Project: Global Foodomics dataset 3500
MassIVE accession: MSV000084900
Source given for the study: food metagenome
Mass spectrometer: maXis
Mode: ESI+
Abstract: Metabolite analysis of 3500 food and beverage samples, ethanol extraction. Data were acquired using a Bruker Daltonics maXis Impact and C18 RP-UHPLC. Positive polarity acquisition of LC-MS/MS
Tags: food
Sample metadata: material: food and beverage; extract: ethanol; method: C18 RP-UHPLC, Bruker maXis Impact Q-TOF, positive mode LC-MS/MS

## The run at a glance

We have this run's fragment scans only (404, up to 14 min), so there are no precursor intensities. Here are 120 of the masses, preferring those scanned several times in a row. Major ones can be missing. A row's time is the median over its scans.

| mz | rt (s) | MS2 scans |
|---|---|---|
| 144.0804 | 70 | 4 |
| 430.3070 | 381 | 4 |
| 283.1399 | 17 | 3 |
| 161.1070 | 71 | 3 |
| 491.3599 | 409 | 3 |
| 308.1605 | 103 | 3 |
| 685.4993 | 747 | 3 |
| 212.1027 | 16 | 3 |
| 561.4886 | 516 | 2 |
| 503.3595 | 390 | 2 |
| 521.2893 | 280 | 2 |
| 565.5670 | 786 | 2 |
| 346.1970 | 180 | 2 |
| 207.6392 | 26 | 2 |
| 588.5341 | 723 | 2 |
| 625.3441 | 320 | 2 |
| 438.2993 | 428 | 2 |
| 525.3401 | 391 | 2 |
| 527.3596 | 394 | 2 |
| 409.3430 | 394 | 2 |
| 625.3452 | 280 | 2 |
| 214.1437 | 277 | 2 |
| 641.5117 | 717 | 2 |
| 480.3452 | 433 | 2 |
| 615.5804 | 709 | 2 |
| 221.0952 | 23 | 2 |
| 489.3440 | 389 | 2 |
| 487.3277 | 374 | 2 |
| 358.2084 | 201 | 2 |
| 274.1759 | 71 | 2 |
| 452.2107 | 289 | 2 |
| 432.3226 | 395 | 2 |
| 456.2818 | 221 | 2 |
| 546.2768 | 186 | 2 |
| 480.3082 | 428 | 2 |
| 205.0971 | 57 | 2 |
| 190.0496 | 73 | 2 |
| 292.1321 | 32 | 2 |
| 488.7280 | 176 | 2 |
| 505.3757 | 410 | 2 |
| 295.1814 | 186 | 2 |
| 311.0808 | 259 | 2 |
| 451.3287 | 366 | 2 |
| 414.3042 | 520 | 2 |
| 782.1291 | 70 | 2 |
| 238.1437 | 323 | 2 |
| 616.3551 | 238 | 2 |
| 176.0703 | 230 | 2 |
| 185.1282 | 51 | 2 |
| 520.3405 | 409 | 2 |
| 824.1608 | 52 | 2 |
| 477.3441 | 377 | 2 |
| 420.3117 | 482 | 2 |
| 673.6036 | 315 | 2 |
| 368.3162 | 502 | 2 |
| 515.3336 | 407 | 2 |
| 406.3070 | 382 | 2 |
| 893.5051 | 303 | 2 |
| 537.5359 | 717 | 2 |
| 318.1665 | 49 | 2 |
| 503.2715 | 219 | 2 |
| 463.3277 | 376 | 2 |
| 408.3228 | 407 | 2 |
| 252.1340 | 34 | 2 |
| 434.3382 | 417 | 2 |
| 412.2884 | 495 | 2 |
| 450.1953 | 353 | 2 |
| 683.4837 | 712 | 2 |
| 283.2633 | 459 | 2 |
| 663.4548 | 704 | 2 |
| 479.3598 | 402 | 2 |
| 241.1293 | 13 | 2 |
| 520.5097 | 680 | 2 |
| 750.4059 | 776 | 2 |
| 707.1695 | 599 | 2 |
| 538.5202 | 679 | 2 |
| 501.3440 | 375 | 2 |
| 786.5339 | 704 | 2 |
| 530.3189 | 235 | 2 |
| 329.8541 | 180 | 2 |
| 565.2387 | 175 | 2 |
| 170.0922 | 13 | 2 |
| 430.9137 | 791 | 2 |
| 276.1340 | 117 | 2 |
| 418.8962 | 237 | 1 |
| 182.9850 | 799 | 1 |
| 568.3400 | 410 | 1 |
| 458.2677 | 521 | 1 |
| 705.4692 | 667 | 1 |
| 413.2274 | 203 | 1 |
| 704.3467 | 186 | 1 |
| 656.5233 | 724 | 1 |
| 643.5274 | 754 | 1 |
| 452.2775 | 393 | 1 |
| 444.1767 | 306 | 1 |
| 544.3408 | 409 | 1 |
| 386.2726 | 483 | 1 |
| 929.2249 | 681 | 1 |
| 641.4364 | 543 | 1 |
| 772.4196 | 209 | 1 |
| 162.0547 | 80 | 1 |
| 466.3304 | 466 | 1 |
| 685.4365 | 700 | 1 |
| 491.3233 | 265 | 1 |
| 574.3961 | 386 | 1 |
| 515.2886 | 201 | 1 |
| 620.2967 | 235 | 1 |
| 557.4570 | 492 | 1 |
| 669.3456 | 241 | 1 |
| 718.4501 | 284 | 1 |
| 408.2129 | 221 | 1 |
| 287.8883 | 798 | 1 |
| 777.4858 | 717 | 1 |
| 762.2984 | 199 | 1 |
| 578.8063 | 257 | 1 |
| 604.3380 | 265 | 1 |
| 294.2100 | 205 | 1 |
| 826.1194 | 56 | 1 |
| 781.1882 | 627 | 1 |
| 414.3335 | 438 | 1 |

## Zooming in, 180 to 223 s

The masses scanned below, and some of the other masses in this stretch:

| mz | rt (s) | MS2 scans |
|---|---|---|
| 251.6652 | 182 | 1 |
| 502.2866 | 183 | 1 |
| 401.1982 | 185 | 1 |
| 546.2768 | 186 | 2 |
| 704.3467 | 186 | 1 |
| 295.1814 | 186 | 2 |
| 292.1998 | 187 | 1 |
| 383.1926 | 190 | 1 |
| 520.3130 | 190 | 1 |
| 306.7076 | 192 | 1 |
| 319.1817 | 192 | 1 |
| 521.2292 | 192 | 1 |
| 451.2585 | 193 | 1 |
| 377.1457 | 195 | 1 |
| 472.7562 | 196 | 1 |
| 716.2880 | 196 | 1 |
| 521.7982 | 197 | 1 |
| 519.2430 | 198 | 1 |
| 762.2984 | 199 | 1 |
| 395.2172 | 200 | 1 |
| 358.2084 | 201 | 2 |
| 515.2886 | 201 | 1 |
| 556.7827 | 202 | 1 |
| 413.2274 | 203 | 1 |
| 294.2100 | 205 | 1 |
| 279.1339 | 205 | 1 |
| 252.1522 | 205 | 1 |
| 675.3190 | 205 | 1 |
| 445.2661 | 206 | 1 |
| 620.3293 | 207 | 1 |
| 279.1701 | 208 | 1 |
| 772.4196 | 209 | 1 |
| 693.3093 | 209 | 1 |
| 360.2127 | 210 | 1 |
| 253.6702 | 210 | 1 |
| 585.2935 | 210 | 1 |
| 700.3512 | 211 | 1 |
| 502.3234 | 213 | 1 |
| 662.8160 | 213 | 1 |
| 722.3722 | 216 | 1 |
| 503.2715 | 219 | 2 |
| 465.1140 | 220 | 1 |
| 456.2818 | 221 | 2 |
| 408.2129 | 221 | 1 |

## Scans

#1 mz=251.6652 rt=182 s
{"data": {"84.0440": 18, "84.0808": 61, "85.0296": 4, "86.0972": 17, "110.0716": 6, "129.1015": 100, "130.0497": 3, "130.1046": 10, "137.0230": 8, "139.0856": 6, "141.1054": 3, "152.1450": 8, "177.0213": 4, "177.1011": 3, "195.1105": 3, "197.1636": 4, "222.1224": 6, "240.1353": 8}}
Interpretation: No annotation.

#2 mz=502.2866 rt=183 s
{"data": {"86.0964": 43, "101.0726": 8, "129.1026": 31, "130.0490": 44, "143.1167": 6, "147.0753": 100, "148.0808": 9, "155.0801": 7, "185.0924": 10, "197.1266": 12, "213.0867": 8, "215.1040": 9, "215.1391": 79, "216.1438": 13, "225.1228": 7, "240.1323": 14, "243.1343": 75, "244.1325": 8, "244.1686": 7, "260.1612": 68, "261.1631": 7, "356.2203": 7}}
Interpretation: Ion formula C22H40N5O8+; adduct and structure open. (p = 0.99).
Assigned peaks: 86.0964 C5H12N+; 129.1026 C6H13N2O+; 130.0490 C5H8NO3+; 143.1167 C7H15N2O+; 147.0753 C5H11N2O3+; 185.0924 C8H13N2O3+; 197.1266 C8H15N5O+•; 213.0867 C9H13N2O4+; 215.1391 C10H19N2O3+; 225.1228 C11H17N2O3+; 243.1343 C11H19N2O4+; 244.1325 C15H18NO2+; 244.1686 C16H22NO+

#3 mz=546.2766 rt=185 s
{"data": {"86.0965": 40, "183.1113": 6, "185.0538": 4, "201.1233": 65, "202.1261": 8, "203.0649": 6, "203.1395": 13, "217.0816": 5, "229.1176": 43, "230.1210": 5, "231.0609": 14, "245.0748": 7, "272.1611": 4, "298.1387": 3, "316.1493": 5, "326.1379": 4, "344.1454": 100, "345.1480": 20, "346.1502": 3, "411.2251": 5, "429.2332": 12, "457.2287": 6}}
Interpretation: Likely formula C23H39N5O10 ([M+H]+, ion C23H40N5O10+). (p = 0.99).
Assigned peaks: 86.0965 C5H12N+; 201.1233 C9H17N2O3+; 203.0649 C7H11N2O5+; 203.1395 C9H19N2O3+; 217.0816 C8H13N2O5+; 229.1176 C10H17N2O4+; 231.0609 C8H11N2O6+; 316.1493 C13H22N3O6+; 344.1454 C14H22N3O7+; 429.2332 C19H33N4O7+; 457.2287 C20H33N4O8+

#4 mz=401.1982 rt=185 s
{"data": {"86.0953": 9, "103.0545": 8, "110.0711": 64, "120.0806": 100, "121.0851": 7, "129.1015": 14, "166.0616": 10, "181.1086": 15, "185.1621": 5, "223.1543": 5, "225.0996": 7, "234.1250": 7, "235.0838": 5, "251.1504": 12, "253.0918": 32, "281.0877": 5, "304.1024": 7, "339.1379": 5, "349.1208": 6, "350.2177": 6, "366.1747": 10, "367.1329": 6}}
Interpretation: Fragments with one fitting formula: 120.0806 C8H10N+, 103.0545 C8H7+.

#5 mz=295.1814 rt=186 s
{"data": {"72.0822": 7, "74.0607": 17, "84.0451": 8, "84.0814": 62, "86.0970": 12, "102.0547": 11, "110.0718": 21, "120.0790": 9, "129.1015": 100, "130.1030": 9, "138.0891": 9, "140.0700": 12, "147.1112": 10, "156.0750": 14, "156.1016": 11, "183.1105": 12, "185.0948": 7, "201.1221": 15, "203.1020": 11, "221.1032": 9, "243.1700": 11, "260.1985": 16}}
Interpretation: Ranked ion formulas (unconfirmed): C19H23N2O+ 0.71. If right, neutral C19H22N2O, [M+H]+. If C19H23N2O+: fragments: 185.0948 C13H13O+, 129.1015 C6H13N2O+, 86.0970 C5H12N+, 84.0814 C5H10N+, 84.0451 C4H6NO+, 74.0607 C3H8NO+.

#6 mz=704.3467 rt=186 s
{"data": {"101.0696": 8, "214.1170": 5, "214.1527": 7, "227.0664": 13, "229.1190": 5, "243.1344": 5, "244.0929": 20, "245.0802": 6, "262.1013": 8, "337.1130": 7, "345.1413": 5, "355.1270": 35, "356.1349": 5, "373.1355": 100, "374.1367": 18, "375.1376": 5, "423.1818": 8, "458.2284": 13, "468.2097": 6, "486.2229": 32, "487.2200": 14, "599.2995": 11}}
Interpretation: Likely formula C29H49N7O13 ([M+H]+, ion C29H50N7O13+). (p = 0.88).
Assigned peaks: 245.0802 C14H13O4+; 355.1270 C19H19N2O5+; 468.2097 C20H30N5O8+

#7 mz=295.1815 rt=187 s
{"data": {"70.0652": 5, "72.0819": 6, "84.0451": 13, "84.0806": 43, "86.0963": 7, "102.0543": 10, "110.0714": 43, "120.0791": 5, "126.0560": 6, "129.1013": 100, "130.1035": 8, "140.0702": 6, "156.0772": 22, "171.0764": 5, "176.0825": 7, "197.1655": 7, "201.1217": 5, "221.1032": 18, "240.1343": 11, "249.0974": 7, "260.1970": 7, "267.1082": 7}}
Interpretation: Fragments with one fitting formula: 86.0963 C5H12N+, 84.0806 C5H10N+, 84.0451 C4H6NO+, 70.0652 C4H8N+.

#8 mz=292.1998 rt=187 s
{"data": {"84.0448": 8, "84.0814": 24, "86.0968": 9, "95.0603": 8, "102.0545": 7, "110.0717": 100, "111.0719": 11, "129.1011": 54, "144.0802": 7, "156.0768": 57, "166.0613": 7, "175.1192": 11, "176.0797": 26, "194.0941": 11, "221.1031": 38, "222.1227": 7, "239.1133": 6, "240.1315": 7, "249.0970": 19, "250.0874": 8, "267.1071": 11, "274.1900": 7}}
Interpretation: Fragments with one fitting formula: 144.0802 C10H10N+, 102.0545 C4H8NO2+, 95.0603 C5H7N2+, 86.0968 C5H12N+, 84.0814 C5H10N+, 84.0448 C4H6NO+.

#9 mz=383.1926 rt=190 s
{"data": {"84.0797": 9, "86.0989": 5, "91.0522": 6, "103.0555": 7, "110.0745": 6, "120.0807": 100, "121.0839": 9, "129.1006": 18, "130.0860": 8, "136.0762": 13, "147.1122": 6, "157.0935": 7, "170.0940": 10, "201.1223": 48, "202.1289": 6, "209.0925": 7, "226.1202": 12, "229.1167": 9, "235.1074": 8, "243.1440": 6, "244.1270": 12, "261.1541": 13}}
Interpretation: Fragments with one fitting formula: 147.1122 C6H15N2O2+, 136.0762 C8H10NO+, 120.0807 C8H10N+.

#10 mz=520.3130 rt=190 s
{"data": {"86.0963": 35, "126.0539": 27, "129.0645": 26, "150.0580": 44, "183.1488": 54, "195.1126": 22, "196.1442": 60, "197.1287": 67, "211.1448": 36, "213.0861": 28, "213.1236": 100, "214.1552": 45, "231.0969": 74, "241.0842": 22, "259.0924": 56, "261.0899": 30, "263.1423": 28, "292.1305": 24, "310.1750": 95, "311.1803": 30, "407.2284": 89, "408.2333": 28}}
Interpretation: Fragments with one fitting formula: 86.0963 C5H12N+.

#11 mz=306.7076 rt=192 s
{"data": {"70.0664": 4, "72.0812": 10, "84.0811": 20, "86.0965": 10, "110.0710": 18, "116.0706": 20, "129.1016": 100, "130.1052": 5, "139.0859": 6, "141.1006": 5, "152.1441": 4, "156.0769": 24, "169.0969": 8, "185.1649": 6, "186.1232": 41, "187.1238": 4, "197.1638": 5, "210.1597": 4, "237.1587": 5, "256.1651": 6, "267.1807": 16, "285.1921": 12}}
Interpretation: Fragments with one fitting formula: 86.0965 C5H12N+, 84.0811 C5H10N+, 72.0812 C4H10N+.

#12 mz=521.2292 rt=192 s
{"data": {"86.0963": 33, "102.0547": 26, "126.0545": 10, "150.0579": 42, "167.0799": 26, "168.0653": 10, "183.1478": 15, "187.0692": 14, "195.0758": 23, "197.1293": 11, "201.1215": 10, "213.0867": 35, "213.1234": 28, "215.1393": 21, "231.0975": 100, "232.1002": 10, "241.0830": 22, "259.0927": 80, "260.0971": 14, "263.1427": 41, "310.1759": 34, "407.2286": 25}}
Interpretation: Likely formula C21H36N4O9S ([M+H]+, ion C21H37N4O9S+). (p = 0.97).
Candidates for C21H36N4O9S [M+H]+, with the chance of each: CSCCC(NC(=O)C(CC(C)C)NC(=O)C(CCC(=O)O)NC(=O)C(N)CCC(=O)O)C(=O)O (in silico) 10%; CCC(C)C(NC(=O)C(CCC(=O)O)NC(=O)C(N)CCC(=O)O)C(=O)NC(CCSC)C(=O)O (in silico) 4%; none of these 86%
Assigned peaks: 86.0963 C5H12N+; 102.0547 C4H8NO2+; 126.0545 C6H8NO2+; 150.0579 C5H12NO2S+; 168.0653 C8H10NO3+; 195.0758 C9H11N2O3+; 213.0867 C9H13N2O4+; 213.1234 C10H17N2O3+; 215.1393 C10H19N2O3+; 231.0975 C9H15N2O5+; 241.0830 C13H11N3O2+•; 259.0927 C10H15N2O6+; 310.1759 C15H24N3O4+

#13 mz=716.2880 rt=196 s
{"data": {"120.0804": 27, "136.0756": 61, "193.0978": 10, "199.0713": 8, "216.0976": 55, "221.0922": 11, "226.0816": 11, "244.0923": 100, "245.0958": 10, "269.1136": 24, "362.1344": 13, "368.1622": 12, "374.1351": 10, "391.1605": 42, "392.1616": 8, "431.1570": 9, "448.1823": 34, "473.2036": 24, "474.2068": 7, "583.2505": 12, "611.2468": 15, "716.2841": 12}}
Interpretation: Likely formula C32H41N7O12 ([M+H]+, ion C32H42N7O12+). (p = 0.92).
Candidates for C32H41N7O12 [M+H]+, with the chance of each: NC(=O)CC(N)C(=O)NC(CCC(=O)O)C(=O)NC(Cc1ccccc1)C(=O)NCC(=O)NC(Cc1ccc(O)cc1)C(=O)NC(CO)C(=O)O (in silico) 20%; none of these 80%
Assigned peaks: 120.0804 C8H10N+; 136.0756 C8H10NO+; 193.0978 C10H13N2O2+; 221.0922 C11H13N2O3+; 226.0816 C9H12N3O4+; 611.2468 C29H35N6O9+; 716.2841 precursor

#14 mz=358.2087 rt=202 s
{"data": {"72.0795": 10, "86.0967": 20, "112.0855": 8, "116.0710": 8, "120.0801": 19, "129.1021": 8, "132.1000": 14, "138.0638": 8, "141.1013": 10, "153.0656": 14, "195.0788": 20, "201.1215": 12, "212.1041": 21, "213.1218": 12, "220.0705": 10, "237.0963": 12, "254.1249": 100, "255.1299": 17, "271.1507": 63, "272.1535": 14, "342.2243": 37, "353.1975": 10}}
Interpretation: Fragments with one fitting formula: 129.1021 C6H13N2O+, 120.0801 C8H10N+, 116.0710 C5H10NO2+, 86.0967 C5H12N+.

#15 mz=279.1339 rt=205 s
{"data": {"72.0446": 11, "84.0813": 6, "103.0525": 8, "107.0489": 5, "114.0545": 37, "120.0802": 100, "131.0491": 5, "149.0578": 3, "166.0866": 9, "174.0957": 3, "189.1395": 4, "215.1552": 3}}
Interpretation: Likely formula C14H18N2O4 ([M+H]+, ion C14H19N2O4+). (p = 0.97).
Candidates for C14H18N2O4 [M+H]+, with the chance of each: 2-(3-acetamidopropanoylamino)-3-phenylpropanoic acid, CC(=O)NCCC(=O)NC(Cc1ccccc1)C(=O)O (in silico) 22%; none of these 78%
Assigned peaks: 72.0446 C3H6NO+; 84.0813 C5H10N+; 107.0489 C7H7O+; 114.0545 C5H8NO2+; 120.0802 C8H10N+; 131.0491 C9H7O+; 166.0866 C9H12NO2+

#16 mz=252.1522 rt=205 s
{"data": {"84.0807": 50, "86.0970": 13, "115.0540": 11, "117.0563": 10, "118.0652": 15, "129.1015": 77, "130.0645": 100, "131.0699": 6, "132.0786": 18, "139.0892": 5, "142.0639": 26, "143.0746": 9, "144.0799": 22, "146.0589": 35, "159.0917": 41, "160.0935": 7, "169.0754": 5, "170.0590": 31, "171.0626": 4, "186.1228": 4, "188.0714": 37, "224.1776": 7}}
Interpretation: Fragments with one fitting formula: 118.0652 C8H8N+, 86.0970 C5H12N+, 84.0807 C5H10N+.

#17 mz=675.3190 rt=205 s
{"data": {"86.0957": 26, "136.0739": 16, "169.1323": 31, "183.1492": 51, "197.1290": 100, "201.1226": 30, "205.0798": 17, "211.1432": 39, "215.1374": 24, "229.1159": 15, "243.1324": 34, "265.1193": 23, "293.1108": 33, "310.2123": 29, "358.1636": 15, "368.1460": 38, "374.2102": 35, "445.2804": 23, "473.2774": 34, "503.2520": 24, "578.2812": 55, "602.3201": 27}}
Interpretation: Likely formula C28H46N6O13 ([M+H]+, ion C28H47N6O13+). A better scan would help confirm this. (p = 0.85).
Assigned peaks: 86.0957 C5H12N+; 136.0739 C6H8N4+•; 169.1323 C9H17N2O+; 183.1492 C10H19N2O+; 197.1290 C10H17N2O2+; 201.1226 C9H17N2O3+; 211.1432 C11H19N2O2+; 229.1159 C8H15N5O3+•; 265.1193 C14H13N6+; 310.2123 C16H28N3O3+; 374.2102 C25H28NO2+; 473.2774 C25H37N4O5+

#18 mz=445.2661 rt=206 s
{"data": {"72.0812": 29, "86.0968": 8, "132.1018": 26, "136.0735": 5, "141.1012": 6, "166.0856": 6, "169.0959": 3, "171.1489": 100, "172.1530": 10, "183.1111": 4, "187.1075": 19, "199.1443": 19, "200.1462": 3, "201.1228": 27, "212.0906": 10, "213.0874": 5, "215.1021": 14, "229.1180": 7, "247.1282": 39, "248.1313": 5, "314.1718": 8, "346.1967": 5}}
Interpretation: Likely formula C20H36N4O7 ([M+H]+, ion C20H37N4O7+). (p = 0.99).
Candidates for C20H36N4O7 [M+H]+, with the chance of each: CC(C)CC(NC(=O)C(CC(=O)O)NC(=O)C(NC(=O)C(N)C(C)C)C(C)C)C(=O)O (in silico) 16%; CCC(C)C(NC(=O)C(CC(=O)O)NC(=O)C(NC(=O)C(N)C(C)C)C(C)C)C(=O)O (in silico) 5%; none of these 79%
Assigned peaks: 72.0812 C4H10N+; 86.0968 C5H12N+; 132.1018 C6H14NO2+; 141.1012 C7H13N2O+; 166.0856 C9H12NO2+; 171.1489 C9H19N2O+; 187.1075 C8H15N2O3+; 199.1443 C10H19N2O2+; 201.1228 C9H17N2O3+; 212.0906 C10H14NO4+; 213.0874 C9H13N2O4+; 215.1021 C9H15N2O4+; 229.1180 C10H17N2O4+; 247.1282 C10H19N2O5+; 346.1967 C15H28N3O6+

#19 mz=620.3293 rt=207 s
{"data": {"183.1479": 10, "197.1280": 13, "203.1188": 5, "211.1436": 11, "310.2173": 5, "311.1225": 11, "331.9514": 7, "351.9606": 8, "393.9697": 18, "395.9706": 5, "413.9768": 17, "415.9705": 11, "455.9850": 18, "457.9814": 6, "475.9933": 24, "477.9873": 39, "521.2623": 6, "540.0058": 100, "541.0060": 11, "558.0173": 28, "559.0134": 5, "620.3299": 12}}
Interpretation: Ion formula C30H46N5O9+; adduct and structure open. A better scan would help confirm this. Some main peaks are unassigned, so the spectrum may be mixed.

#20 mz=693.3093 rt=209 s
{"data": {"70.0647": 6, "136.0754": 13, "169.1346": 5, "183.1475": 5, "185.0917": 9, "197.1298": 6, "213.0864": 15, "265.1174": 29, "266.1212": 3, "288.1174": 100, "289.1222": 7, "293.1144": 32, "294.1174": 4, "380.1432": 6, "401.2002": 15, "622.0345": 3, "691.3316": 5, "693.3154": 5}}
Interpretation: Likely formula C31H44N6O12 ([M+H]+, ion C31H45N6O12+). (p = 0.96). Class: Polypeptides.
Assigned peaks: 70.0647 C4H8N+; 136.0754 C8H10NO+; 185.0917 C8H13N2O3+; 213.0864 C9H13N2O4+; 265.1174 C13H17N2O4+; 288.1174 C11H18N3O6+; 293.1144 C15H13N6O+; 693.3154 precursor

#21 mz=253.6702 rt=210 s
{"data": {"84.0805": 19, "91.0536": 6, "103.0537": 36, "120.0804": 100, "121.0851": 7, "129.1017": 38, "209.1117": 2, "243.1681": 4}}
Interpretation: No annotation.

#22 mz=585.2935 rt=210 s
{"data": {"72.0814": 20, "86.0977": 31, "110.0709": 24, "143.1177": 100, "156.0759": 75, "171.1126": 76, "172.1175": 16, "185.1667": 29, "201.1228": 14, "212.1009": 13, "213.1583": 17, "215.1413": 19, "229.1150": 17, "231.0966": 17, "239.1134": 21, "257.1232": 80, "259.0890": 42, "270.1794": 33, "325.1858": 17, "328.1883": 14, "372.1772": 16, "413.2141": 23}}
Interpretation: Fragments with one fitting formula: 156.0759 C6H10N3O2+, 143.1177 C7H15N2O+, 110.0709 C5H8N3+, 72.0814 C4H10N+.

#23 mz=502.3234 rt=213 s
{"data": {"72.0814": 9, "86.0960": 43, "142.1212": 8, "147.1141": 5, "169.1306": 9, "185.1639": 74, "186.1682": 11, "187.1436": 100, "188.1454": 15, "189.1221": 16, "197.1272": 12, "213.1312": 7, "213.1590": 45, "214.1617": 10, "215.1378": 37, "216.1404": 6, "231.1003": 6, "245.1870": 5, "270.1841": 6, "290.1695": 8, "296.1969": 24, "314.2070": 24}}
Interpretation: Likely formula C23H43N5O7 ([M+H]+, ion C23H44N5O7+). (p = 0.99).
Assigned peaks: 72.0814 C4H10N+; 86.0960 C5H12N+; 185.1639 C10H21N2O+; 187.1436 C9H19N2O2+; 189.1221 C8H17N2O3+; 197.1272 C10H17N2O2+; 213.1590 C11H21N2O2+; 215.1378 C10H19N2O3+; 231.1003 C14H15O3+; 270.1841 C18H24NO+; 290.1695 C12H24N3O5+; 296.1969 C15H26N3O3+; 314.2070 C15H28N3O4+

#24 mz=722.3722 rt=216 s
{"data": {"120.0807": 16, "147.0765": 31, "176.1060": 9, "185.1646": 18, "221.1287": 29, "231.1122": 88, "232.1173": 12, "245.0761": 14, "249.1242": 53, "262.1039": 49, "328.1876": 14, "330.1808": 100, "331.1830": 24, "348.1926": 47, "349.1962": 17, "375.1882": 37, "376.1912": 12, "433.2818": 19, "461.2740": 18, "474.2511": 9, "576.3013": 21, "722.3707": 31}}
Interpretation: Likely formula C33H51N7O11 ([M+H]+, ion C33H52N7O11+). (p = 0.96). Class: Carboxylic acids and derivatives.
Assigned peaks: 120.0807 C8H10N+; 147.0765 C5H11N2O3+; 176.1060 C11H14NO+; 185.1646 C10H21N2O+; 221.1287 C12H17N2O2+; 231.1122 C13H15N2O2+; 245.0761 C9H13N2O6+; 249.1242 C13H17N2O3+; 330.1808 C18H24N3O3+; 474.2511 C15H36N7O10+; 576.3013 C28H42N5O8+; 722.3707 precursor

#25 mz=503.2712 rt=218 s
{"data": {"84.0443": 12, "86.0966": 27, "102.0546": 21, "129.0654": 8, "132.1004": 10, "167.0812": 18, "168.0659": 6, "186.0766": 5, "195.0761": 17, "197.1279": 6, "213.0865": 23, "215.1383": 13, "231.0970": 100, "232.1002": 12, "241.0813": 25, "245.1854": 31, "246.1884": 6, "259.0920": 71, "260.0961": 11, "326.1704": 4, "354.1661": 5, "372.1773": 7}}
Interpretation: Likely formula C22H38N4O9 ([M+H]+, ion C22H39N4O9+). (p = 0.99).
Assigned peaks: 84.0443 C4H6NO+; 86.0966 C5H12N+; 102.0546 C4H8NO2+; 129.0654 C5H9N2O2+; 167.0812 C8H11N2O2+; 168.0659 C8H10NO3+; 186.0766 C8H12NO4+; 195.0761 C9H11N2O3+; 197.1279 C10H17N2O2+; 213.0865 C9H13N2O4+; 215.1383 C10H19N2O3+; 231.0970 C9H15N2O5+; 241.0813 C10H13N2O5+; 245.1854 C12H25N2O3+; 259.0920 C10H15N2O6+; 326.1704 C15H24N3O5+; 354.1661 C16H24N3O6+

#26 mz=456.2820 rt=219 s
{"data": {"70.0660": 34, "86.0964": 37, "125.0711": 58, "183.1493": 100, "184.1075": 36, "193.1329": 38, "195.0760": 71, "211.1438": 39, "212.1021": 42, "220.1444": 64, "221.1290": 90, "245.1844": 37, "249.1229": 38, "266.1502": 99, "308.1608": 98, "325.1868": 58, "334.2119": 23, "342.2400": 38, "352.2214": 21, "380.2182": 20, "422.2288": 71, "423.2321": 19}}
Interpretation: Likely formula C21H37N5O6 ([M+H]+, ion C21H38N5O6+). (p = 0.99).
Candidates for C21H37N5O6 [M+H]+, with the chance of each: CC(C)CC(NC(=O)C(CC(C)C)NC(=O)C1CCCN1C(=O)C(N)CC(N)=O)C(=O)O (in silico) 6%; CCC(C)C(NC(=O)C(CC(C)C)NC(=O)C1CCCN1C(=O)C(N)CC(N)=O)C(=O)O (in silico) 4%; CCC(C)C(NC(=O)C1CCCN1C(=O)C(N)CC(N)=O)C(=O)NC(CC(C)C)C(=O)O (in silico) 3%; none of these 87%
Assigned peaks: 70.0660 C4H8N+; 86.0964 C5H12N+; 125.0711 C6H9N2O+; 183.1493 C10H19N2O+; 184.1075 C8H14N3O2+; 193.1329 C11H17N2O+; 195.0760 C9H11N2O3+; 211.1438 C11H19N2O2+; 212.1021 C9H14N3O3+; 220.1444 C12H18N3O+; 221.1290 C12H17N2O2+; 249.1229 C13H17N2O3+; 266.1502 C13H20N3O3+; 308.1608 C15H22N3O4+; 325.1868 C15H25N4O4+; 334.2119 C18H28N3O3+; 352.2214 C18H30N3O4+; 380.2182 C19H30N3O5+

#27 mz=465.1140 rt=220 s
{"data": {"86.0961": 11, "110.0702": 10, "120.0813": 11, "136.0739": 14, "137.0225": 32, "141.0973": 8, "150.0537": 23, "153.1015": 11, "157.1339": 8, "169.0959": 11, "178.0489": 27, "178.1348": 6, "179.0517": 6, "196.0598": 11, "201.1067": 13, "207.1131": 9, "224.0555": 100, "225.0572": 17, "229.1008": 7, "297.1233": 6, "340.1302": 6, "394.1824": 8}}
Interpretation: Tentatively 2,3-dihydroxy-N-benzoylserine dimer, O=C(NC(COC(=O)C(CO)NC(=O)c1cccc(O)c1O)C(=O)O)c1cccc(O)c1O or a related isomer (C20H20N2O11, [M+H]+). (p = 0.50).
Candidates for C20H20N2O11 [M+H]+, with the chance of each: 2,3-dihydroxy-N-benzoylserine dimer, O=C(NC(COC(=O)C(CO)NC(=O)c1cccc(O)c1O)C(=O)O)c1cccc(O)c1O 40%; O=C(NC(CO)C(=O)N(C(=O)c1cccc(O)c1O)C(CO)C(=O)O)c1cccc(O)c1O 8%; NC(CO)C(=O)OCC(C(=O)O)N(C(=O)c1cccc(O)c1O)C(=O)c1cccc(O)c1O 6%; O=C(COc1ccc([N+](=O)[O-])cc1)OCCOCCOC(=O)COc1ccc([N+](=O)[O-])cc1 3%; none of these 43%
Assigned peaks: 86.0961 C5H12N+; 120.0813 C8H10N+; 137.0225 C7H5O3+; 150.0537 C8H8NO2+; 153.1015 C8H13N2O+; 169.0959 C8H13N2O2+; 178.0489 C9H8NO3+; 196.0598 C9H10NO4+; 207.1131 C11H15N2O2+; 224.0555 C10H10NO5+; 229.1008 C18H13+; 297.1233 C17H17N2O3+

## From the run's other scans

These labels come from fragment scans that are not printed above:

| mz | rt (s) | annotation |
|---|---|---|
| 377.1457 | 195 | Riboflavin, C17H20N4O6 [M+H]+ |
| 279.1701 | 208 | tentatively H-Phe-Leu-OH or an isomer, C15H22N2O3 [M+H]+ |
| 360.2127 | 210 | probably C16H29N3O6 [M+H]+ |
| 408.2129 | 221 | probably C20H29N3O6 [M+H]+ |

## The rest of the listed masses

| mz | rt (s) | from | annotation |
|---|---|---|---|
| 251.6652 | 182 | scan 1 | no label |
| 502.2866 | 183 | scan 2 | C22H40N5O8+ |
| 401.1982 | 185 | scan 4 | no label |
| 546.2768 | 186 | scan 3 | probably C23H39N5O10 [M+H]+ |
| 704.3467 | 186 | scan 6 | probably C29H49N7O13 [M+H]+ |
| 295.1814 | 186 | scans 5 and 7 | no label |
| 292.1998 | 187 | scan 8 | no label |
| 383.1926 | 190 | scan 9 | no label |
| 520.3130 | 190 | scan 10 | no label |
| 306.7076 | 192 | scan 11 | no label |
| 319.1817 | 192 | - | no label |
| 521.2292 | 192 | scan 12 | probably C21H36N4O9S [M+H]+ |
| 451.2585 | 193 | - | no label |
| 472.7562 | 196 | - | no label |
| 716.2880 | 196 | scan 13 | probably C32H41N7O12 [M+H]+ |
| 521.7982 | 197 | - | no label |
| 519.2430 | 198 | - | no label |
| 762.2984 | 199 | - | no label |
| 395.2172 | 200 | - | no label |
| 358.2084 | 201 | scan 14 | no label |
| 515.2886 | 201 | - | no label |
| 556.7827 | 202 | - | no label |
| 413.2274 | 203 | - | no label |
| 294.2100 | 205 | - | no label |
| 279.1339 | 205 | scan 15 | probably C14H18N2O4 [M+H]+ |
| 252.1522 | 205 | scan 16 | no label |
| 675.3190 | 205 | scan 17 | probably C28H46N6O13 [M+H]+ |
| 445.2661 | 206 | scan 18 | probably C20H36N4O7 [M+H]+ |
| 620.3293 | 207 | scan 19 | probably C30H46N5O9+ (the spectrum may be mixed) |
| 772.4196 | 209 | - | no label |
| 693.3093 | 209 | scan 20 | probably C31H44N6O12 [M+H]+ |
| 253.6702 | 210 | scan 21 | no label |
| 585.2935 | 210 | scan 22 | no label |
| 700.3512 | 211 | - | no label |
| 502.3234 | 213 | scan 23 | probably C23H43N5O7 [M+H]+ |
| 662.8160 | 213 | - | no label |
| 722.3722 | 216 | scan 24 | probably C33H51N7O11 [M+H]+ |
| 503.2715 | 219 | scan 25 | probably C22H38N4O9 [M+H]+ |
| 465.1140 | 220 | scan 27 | tentatively 2,3-dihydroxy-N-benzoylserine dimer or an isomer, C20H20N2O11 [M+H]+ |
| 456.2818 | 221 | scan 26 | probably C21H37N5O6 [M+H]+ |